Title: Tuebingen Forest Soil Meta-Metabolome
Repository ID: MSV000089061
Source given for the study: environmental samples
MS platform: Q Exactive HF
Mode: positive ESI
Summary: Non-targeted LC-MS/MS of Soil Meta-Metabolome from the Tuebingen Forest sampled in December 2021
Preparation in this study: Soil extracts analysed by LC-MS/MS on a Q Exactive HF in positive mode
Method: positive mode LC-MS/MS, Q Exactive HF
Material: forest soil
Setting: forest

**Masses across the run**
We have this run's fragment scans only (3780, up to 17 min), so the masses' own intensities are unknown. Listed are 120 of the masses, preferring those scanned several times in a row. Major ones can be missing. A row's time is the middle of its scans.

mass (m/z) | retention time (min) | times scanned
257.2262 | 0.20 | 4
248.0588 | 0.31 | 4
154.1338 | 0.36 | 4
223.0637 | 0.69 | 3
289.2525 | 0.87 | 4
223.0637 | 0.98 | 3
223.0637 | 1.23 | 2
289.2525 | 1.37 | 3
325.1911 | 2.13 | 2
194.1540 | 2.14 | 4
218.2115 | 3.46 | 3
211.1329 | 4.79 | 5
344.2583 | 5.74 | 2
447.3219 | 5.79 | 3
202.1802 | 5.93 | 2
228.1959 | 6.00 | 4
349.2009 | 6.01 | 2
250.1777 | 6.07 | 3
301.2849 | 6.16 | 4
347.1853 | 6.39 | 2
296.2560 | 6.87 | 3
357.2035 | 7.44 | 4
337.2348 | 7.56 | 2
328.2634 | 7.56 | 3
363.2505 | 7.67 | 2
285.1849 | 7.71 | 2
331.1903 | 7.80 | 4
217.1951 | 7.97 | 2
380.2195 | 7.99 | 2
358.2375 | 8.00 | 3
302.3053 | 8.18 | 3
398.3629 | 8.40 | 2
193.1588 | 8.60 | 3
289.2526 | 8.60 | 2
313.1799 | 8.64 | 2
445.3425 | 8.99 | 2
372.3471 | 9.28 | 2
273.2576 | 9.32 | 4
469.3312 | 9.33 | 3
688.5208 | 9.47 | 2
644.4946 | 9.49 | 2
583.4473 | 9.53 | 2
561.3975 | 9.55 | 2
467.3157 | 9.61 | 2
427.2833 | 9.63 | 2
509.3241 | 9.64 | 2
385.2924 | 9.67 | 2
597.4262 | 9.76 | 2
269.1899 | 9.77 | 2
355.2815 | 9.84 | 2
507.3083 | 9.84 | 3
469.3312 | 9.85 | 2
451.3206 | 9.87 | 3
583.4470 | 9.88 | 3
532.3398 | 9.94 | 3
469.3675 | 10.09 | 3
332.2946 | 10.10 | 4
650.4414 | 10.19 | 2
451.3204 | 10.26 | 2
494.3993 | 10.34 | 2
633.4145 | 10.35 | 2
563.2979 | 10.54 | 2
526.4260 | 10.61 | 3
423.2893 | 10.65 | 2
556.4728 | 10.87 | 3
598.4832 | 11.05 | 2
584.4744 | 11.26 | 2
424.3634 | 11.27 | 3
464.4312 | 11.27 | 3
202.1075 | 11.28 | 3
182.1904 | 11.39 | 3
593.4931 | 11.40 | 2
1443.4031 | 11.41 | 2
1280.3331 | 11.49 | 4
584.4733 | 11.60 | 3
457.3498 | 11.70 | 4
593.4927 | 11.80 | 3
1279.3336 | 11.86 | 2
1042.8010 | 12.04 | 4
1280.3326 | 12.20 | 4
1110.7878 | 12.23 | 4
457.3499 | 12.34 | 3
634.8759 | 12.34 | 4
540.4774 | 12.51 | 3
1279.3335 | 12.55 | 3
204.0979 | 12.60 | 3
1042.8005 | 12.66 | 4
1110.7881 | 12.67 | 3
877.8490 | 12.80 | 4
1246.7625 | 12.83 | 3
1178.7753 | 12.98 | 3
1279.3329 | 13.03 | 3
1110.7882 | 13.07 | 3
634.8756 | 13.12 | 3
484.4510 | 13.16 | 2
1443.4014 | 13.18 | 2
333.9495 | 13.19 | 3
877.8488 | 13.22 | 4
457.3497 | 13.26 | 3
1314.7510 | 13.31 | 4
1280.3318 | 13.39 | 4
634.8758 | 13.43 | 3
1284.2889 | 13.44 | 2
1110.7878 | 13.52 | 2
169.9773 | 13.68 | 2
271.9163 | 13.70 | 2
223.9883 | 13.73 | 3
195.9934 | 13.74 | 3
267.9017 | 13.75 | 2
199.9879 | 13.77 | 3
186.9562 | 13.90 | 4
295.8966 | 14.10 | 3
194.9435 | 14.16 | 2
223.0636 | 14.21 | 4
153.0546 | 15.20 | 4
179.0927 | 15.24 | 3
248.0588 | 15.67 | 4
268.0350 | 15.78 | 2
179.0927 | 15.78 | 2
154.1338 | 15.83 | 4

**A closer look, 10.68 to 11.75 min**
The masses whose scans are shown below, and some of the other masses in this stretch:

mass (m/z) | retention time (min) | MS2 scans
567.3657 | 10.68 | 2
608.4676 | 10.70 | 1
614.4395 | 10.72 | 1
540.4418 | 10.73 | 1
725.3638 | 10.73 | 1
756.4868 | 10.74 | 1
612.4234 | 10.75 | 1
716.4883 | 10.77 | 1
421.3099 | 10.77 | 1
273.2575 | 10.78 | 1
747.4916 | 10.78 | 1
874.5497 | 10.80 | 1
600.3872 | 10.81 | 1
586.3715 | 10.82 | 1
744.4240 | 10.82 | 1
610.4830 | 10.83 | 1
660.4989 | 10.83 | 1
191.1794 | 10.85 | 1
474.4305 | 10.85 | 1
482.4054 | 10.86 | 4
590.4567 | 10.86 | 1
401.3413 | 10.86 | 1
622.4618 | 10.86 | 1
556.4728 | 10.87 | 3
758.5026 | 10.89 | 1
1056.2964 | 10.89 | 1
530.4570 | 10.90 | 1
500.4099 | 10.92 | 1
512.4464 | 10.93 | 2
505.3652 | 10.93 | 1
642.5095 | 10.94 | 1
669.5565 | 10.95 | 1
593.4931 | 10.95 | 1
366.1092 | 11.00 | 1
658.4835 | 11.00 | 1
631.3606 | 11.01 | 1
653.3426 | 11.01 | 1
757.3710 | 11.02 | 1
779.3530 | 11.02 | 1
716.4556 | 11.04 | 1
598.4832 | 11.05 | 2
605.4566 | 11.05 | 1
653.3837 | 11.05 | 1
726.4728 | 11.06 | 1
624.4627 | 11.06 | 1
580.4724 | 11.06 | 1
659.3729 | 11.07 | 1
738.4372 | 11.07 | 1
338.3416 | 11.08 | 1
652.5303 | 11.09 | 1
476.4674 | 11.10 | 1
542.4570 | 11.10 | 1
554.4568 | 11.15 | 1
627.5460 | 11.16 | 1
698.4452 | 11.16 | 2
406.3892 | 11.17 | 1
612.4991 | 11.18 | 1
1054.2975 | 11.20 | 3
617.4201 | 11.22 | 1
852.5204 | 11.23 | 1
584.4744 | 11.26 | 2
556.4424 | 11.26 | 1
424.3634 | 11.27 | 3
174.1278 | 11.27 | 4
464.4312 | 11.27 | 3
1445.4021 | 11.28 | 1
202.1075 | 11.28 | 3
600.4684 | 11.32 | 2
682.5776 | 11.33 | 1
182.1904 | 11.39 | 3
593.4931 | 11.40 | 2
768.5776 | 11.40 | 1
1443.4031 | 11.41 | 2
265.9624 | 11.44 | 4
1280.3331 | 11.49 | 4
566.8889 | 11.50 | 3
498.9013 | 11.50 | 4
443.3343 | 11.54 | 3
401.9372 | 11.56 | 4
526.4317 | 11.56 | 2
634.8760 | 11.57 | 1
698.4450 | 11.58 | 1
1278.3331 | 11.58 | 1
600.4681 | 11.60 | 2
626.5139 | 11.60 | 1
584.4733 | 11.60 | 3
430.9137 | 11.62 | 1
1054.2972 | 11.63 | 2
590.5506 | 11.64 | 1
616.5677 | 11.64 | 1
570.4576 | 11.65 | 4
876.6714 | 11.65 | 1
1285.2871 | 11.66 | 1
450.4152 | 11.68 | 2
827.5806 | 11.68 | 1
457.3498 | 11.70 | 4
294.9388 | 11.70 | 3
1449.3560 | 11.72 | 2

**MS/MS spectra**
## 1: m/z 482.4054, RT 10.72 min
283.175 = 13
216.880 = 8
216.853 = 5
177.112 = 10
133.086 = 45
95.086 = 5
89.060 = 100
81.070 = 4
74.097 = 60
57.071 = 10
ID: Composition C25H56NO7+; not identified further. Class: Organooxygen compounds.
Fragment ions: m/z 57.071 C4H9+; m/z 95.086 C7H11+; m/z 283.175 C12H27O7+

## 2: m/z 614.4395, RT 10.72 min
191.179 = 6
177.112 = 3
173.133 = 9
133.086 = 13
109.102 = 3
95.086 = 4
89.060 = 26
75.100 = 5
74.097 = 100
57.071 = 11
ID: Low-mass fragments fit 173.133 C13H17+, 89.060 C4H9O2+. Often a marker: 89.060 (polyethylene glycol unit); isomers are possible. Formula: undetermined. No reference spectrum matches.

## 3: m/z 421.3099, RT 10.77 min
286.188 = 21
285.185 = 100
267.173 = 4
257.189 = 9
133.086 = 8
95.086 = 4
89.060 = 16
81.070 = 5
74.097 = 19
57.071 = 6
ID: Low-mass fragments fit 89.060 C4H9O2+, 74.097 C4H12N+. Often a marker: 89.060 (polyethylene glycol unit); isomers are possible. Formula: undetermined. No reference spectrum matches.

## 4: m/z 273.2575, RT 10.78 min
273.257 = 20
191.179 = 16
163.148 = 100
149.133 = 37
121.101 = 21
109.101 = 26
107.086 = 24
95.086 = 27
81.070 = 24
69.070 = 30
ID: Composition C20H33+; not identified further.
Fragment ions: m/z 69.070 C5H9+; m/z 81.070 C6H9+; m/z 95.086 C7H11+; m/z 107.086 C8H11+; m/z 109.101 C8H13+; m/z 149.133 C11H17+; m/z 163.148 C12H19+; m/z 191.179 C14H23+; m/z 273.257 precursor

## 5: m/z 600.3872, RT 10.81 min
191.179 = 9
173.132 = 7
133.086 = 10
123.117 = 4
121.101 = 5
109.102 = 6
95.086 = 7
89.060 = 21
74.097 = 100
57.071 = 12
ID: Low-mass fragments fit 173.132 C13H17+, 109.102 C8H13+, 95.086 C7H11+, 89.060 C4H9O2+. Often a marker: 89.060 (polyethylene glycol unit); isomers are possible. Formula: undetermined. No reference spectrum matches.

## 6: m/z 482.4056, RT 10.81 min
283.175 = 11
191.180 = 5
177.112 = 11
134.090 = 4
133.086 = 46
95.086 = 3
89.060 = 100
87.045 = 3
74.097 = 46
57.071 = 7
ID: Composition C25H56NO7+; not identified further. Class: Organooxygen compounds.
Fragment ions: m/z 57.071 C4H9+; m/z 191.180 C14H23+; m/z 283.175 C12H27O7+

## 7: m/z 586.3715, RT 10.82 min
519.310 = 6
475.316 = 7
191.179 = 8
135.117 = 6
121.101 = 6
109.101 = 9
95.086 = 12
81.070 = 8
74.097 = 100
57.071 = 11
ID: Low-mass fragments fit 135.117 C10H15+, 109.101 C8H13+, 95.086 C7H11+, 81.070 C6H9+. Formula: undetermined. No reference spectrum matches.

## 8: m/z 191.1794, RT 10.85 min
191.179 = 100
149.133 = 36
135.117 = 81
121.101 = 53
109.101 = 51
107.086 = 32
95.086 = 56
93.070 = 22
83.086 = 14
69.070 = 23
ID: Composition C14H23+; not identified further. Possibly formed in the source.
Fragment ions: m/z 69.070 C5H9+; m/z 83.086 C6H11+; m/z 93.070 C7H9+; m/z 95.086 C7H11+; m/z 107.086 C8H11+; m/z 109.101 C8H13+; m/z 135.117 C10H15+; m/z 149.133 C11H17+; m/z 191.179 precursor

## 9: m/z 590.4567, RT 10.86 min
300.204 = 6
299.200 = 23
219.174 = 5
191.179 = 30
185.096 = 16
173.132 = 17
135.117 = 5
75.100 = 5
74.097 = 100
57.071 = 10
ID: Formula candidates: C39H60NO3+ 0.77. If C39H60NO3+: assigned product ions: 299.200 C20H27O2+, 219.174 C15H23O+, 191.179 C14H23+, 185.096 C13H13O+, 173.132 C13H17+, 135.117 C10H15+, 74.097 C4H12N+, 57.071 C4H9+. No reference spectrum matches.

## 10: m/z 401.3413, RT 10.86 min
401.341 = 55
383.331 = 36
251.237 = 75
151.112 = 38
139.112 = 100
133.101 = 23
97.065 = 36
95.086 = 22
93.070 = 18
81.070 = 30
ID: Composition C27H45O2+; not identified further.
Fragment ions: m/z 81.070 C6H9+; m/z 93.070 C7H9+; m/z 95.086 C7H11+; m/z 97.065 C6H9O+; m/z 139.112 C9H15O+; m/z 151.112 C10H15O+; m/z 251.237 C17H31O+; m/z 383.331 C27H43O+; m/z 401.341 precursor

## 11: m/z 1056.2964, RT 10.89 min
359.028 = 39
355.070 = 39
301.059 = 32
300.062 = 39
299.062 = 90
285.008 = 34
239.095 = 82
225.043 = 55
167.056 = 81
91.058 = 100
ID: Reads as siloxane background ion.

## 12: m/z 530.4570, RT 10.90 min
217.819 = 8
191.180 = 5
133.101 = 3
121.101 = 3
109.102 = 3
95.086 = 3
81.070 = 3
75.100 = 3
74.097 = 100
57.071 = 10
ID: Composition C34H60NO3+; not identified further.
Fragment ions: m/z 57.071 C4H9+; m/z 191.180 C14H23+

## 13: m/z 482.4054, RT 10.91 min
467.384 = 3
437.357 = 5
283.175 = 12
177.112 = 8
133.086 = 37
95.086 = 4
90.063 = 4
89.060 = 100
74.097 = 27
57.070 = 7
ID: Composition C25H56NO7+; not identified further. Class: Organooxygen compounds.
Fragment ions: m/z 57.070 C4H9+; m/z 283.175 C12H27O7+

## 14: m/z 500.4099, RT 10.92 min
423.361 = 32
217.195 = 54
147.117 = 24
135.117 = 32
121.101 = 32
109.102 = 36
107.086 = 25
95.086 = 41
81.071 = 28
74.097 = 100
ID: Composition C32H54NO3+; not identified further. Class: Prenol lipids.
Fragment ions: m/z 74.097 C4H12N+; m/z 81.071 C6H9+; m/z 95.086 C7H11+; m/z 107.086 C8H11+; m/z 109.102 C8H13+; m/z 135.117 C10H15+; m/z 147.117 C11H15+; m/z 217.195 C16H25+

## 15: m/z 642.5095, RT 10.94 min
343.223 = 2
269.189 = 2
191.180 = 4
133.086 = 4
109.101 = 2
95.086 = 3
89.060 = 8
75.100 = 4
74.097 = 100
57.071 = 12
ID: Composition C40H68NO5+; not identified further.
Fragment ions: m/z 57.071 C4H9+

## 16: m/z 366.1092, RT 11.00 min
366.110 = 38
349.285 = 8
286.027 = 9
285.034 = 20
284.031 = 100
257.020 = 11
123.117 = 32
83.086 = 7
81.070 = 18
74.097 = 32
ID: Low-mass fragments fit 123.117 C9H15+, 83.086 C6H11+. Formula: undetermined. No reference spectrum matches.

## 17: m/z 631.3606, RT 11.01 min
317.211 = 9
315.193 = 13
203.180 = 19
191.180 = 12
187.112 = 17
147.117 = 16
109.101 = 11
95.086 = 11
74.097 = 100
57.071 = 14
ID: Low-mass fragments fit 147.117 C11H15+, 109.101 C8H13+, 95.086 C7H11+. Formula: undetermined. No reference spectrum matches.

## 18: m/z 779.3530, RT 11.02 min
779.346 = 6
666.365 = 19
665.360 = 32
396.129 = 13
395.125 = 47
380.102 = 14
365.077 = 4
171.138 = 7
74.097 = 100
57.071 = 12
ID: Low-mass fragments fit 171.138 C10H19O2+, 74.097 C4H12N+. Formula: undetermined. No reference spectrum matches.

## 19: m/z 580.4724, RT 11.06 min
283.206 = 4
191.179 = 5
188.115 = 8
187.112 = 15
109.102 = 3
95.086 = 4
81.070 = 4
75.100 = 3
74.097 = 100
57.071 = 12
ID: Composition C38H62NO3+; not identified further. This ion alone may not settle the call.
Fragment ions: m/z 57.071 C4H9+; m/z 74.097 C4H12N+; m/z 81.070 C6H9+; m/z 95.086 C7H11+; m/z 187.112 C13H15O+; m/z 191.179 C14H23+

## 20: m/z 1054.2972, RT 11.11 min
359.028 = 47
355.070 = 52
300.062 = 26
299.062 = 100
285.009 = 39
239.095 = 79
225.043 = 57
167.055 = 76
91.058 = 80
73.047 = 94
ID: Reads as siloxane background ion.

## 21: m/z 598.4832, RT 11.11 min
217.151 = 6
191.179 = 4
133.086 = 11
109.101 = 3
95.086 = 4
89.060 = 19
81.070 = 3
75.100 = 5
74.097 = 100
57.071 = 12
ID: Composition C38H64NO4+; not identified further.
Fragment ions: m/z 57.071 C4H9+; m/z 95.086 C7H11+

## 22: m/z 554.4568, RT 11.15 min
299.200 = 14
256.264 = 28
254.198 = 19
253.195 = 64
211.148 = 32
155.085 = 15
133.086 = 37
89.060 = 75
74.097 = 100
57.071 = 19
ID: Low-mass fragments fit 155.085 C12H11+, 89.060 C4H9O2+. Often a marker: 89.060 (polyethylene glycol unit); isomers are possible. Formula: undetermined. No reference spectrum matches.

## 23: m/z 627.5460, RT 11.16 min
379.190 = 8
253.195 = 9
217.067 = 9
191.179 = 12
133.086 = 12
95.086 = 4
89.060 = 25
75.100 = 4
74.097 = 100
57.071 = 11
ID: Low-mass fragments fit 89.060 C4H9O2+. Often a marker: 89.060 (polyethylene glycol unit); isomers are possible. Formula: undetermined. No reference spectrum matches.

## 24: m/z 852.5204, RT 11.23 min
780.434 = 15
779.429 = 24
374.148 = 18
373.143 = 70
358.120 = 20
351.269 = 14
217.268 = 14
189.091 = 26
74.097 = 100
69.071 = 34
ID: Formula: undetermined. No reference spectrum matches.

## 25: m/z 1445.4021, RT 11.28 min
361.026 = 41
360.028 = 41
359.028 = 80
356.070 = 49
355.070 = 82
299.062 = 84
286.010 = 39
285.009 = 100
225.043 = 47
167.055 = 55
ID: Reads as siloxane background ion.

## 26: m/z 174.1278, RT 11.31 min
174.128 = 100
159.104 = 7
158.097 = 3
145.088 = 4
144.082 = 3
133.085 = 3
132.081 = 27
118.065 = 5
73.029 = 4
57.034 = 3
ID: Likely 2,2,4-Trimethyl-1,2-dihydroquinoline, CC1=CC(C)(C)Nc2ccccc21 (C12H15N, [M+H]+). Class: Quinolines and derivatives.
Fragment ions: m/z 118.065 C8H8N+; m/z 132.081 C9H10N+; m/z 144.082 C10H10N+; m/z 145.088 C10H11N+•; m/z 158.097 C11H12N+; m/z 159.104 C11H13N+•; m/z 174.128 precursor
Chance of each structure for C12H15N [M+H]+: 2,2,4-Trimethyl-1,2-dihydroquinoline, CC1=CC(C)(C)Nc2ccccc21 73%; not listed 27%

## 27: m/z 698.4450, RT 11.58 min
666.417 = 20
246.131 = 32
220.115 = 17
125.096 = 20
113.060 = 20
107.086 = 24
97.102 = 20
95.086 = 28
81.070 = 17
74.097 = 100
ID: Low-mass fragments fit 125.096 C8H13O+, 113.060 C6H9O2+, 107.086 C8H11+, 97.102 C7H13+, 95.086 C7H11+, 81.070 C6H9+. Formula: undetermined. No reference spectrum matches.

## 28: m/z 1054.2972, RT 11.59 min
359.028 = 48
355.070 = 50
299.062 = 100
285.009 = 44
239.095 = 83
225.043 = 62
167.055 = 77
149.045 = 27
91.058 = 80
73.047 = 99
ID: Reads as siloxane background ion.

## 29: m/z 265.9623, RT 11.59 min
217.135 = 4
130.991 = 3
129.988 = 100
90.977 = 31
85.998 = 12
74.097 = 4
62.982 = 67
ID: Reads as inorganic or metal-containing ion.

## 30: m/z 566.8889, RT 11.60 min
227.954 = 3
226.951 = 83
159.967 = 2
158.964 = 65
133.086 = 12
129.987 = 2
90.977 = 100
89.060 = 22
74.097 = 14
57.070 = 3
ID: Reads as salt cluster ion.

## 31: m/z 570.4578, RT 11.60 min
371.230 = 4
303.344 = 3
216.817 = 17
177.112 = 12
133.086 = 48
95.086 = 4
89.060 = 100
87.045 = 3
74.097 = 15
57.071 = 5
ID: Tentative composition C29H64NO9+. Class: Organooxygen compounds.
Fragment ions: m/z 57.071 C4H9+; m/z 89.060 C4H9O2+; m/z 177.112 C8H17O4+
Chance of each structure for C29H60O9 [M+NH4]+: CCCCCCCCCCCCCOCCOCCOCCOCCOCCOCCOCCOCCO 19%; not listed 81%

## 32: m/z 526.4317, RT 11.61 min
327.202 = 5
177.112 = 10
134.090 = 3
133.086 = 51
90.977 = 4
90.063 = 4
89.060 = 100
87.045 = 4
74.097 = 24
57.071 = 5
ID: Tentative composition C27H60NO8+. Class: Organooxygen compounds.
Fragment ions: m/z 57.071 C4H9+; m/z 87.045 C4H7O2+; m/z 327.202 C14H31O8+

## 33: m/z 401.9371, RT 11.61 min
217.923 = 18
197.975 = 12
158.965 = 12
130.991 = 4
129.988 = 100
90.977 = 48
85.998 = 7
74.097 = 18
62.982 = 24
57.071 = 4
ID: Reads as inorganic or metal-containing ion.

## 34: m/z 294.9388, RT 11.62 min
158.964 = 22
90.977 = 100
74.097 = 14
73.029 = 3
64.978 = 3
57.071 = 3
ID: Reads as salt cluster ion.

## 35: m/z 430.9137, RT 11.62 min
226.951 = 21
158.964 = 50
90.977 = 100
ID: Reads as salt cluster ion.

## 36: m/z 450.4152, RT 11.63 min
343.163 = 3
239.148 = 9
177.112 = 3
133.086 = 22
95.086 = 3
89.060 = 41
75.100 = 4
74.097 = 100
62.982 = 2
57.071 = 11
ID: Tentative composition C25H56NO5+.
Fragment ions: m/z 57.071 C4H9+

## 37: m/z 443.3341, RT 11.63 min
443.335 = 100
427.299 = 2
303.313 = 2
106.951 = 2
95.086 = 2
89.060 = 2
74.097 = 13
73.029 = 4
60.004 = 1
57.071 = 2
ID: Composition C23H48NaO6+; not identified further. This ion alone may not settle the call.

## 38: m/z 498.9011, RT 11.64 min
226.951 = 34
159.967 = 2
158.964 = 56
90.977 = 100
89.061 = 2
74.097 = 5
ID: Reads as salt cluster ion.

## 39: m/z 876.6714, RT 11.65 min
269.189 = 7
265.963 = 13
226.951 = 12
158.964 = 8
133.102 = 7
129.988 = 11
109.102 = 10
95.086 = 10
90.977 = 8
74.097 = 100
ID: Low-mass fragments fit 109.102 C8H13+, 95.086 C7H11+. Formula: undetermined. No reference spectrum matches.

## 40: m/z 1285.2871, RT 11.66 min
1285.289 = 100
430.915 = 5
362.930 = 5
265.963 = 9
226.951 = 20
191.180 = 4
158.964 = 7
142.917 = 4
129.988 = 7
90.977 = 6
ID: Formula: undetermined. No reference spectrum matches.

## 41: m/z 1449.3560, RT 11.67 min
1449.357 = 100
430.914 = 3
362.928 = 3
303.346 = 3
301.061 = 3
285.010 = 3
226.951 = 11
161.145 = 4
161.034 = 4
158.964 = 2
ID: Low-mass fragments fit 161.034 C8H5N2O2+. Formula: undetermined. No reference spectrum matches.

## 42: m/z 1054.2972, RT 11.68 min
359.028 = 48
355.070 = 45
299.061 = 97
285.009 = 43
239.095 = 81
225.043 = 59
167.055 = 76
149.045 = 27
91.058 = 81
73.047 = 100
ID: Reads as siloxane background ion.

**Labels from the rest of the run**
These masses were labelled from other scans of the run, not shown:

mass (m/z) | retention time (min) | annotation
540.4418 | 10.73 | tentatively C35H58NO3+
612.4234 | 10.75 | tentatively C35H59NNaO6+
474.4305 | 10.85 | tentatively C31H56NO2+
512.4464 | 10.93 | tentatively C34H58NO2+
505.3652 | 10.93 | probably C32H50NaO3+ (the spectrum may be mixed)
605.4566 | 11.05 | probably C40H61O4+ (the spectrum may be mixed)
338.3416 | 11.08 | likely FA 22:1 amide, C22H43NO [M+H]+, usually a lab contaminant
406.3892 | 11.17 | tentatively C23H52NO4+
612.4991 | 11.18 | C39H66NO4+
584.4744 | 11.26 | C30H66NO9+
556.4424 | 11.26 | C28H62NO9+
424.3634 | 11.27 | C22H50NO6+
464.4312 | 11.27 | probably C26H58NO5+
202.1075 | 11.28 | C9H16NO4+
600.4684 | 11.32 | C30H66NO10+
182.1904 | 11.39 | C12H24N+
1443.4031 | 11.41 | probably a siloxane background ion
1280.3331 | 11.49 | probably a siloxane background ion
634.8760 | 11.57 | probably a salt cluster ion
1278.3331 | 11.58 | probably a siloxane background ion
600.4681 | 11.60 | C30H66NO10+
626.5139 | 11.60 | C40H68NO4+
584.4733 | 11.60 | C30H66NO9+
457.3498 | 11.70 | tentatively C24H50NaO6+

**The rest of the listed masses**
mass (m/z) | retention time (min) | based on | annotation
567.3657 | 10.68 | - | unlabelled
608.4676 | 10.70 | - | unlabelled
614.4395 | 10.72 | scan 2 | unlabelled
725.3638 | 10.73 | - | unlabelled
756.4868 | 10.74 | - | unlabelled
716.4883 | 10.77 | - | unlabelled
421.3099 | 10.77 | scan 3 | unlabelled
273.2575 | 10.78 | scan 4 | C20H33+
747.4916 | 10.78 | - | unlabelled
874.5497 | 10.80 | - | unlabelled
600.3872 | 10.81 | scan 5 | unlabelled
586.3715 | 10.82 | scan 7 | unlabelled
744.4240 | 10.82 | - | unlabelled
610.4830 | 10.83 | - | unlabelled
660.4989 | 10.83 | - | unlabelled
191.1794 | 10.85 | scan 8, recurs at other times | C14H23+ (perhaps background, or a peak's tail)
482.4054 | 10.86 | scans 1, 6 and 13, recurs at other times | C25H56NO7+ (perhaps background, or a peak's tail)
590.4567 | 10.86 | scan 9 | unlabelled
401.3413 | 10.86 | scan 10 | C27H45O2+
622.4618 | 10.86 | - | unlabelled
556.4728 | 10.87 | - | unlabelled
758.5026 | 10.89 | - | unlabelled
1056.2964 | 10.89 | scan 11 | probably a siloxane background ion
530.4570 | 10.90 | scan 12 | C34H60NO3+
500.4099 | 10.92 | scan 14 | C32H54NO3+
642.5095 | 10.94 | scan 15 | C40H68NO5+
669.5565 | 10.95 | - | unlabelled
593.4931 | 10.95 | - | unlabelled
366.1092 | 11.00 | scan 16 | unlabelled
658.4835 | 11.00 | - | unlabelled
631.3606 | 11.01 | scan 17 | unlabelled
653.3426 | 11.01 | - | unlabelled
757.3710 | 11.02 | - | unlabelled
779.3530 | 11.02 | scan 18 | unlabelled
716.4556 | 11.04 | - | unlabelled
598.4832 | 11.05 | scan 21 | C38H64NO4+
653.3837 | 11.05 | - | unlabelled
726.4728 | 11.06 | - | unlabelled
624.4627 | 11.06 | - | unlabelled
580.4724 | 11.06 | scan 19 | probably C38H62NO3+
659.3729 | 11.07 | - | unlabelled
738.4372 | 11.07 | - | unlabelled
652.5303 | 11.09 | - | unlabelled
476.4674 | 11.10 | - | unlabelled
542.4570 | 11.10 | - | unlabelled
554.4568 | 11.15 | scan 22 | unlabelled
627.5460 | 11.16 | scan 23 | unlabelled
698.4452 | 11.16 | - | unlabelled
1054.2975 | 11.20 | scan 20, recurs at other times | probably a siloxane background ion (perhaps background, or a peak's tail)
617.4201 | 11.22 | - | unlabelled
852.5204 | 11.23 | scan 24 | unlabelled
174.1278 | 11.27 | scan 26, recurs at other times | likely 2,2,4-Trimethyl-1,2-dihydroquinoline, C12H15N [M+H]+, usually a lab contaminant (perhaps background, or a peak's tail)
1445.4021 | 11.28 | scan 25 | probably a siloxane background ion
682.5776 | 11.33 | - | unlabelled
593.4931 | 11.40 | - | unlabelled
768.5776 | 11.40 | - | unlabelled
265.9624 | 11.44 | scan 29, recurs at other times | probably an inorganic or metal-containing ion (perhaps background, or a peak's tail)
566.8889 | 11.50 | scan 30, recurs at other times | probably a salt cluster ion (perhaps background, or a peak's tail)
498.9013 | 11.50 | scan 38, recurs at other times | probably a salt cluster ion (perhaps background, or a peak's tail)
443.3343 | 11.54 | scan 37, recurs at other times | probably C23H48NaO6+ (perhaps background, or a peak's tail)
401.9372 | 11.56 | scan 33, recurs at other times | probably an inorganic or metal-containing ion (perhaps background, or a peak's tail)
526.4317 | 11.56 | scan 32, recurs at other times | tentatively C27H60NO8+ (perhaps background, or a peak's tail)
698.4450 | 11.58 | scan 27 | unlabelled
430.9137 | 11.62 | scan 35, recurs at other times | probably a salt cluster ion (perhaps background, or a peak's tail)
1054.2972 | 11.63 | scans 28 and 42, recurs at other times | probably a siloxane background ion (perhaps background, or a peak's tail)
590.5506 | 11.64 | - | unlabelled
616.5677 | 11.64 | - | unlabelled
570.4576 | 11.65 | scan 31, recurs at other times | tentatively C29H64NO9+ (perhaps background, or a peak's tail)
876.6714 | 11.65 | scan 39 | unlabelled
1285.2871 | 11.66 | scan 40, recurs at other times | unlabelled (perhaps background, or a peak's tail)
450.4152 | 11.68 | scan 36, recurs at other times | tentatively C25H56NO5+ (perhaps background, or a peak's tail)
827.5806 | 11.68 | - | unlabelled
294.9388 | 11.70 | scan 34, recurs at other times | probably a salt cluster ion (perhaps background, or a peak's tail)
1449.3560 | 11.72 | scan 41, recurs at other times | unlabelled (perhaps background, or a peak's tail)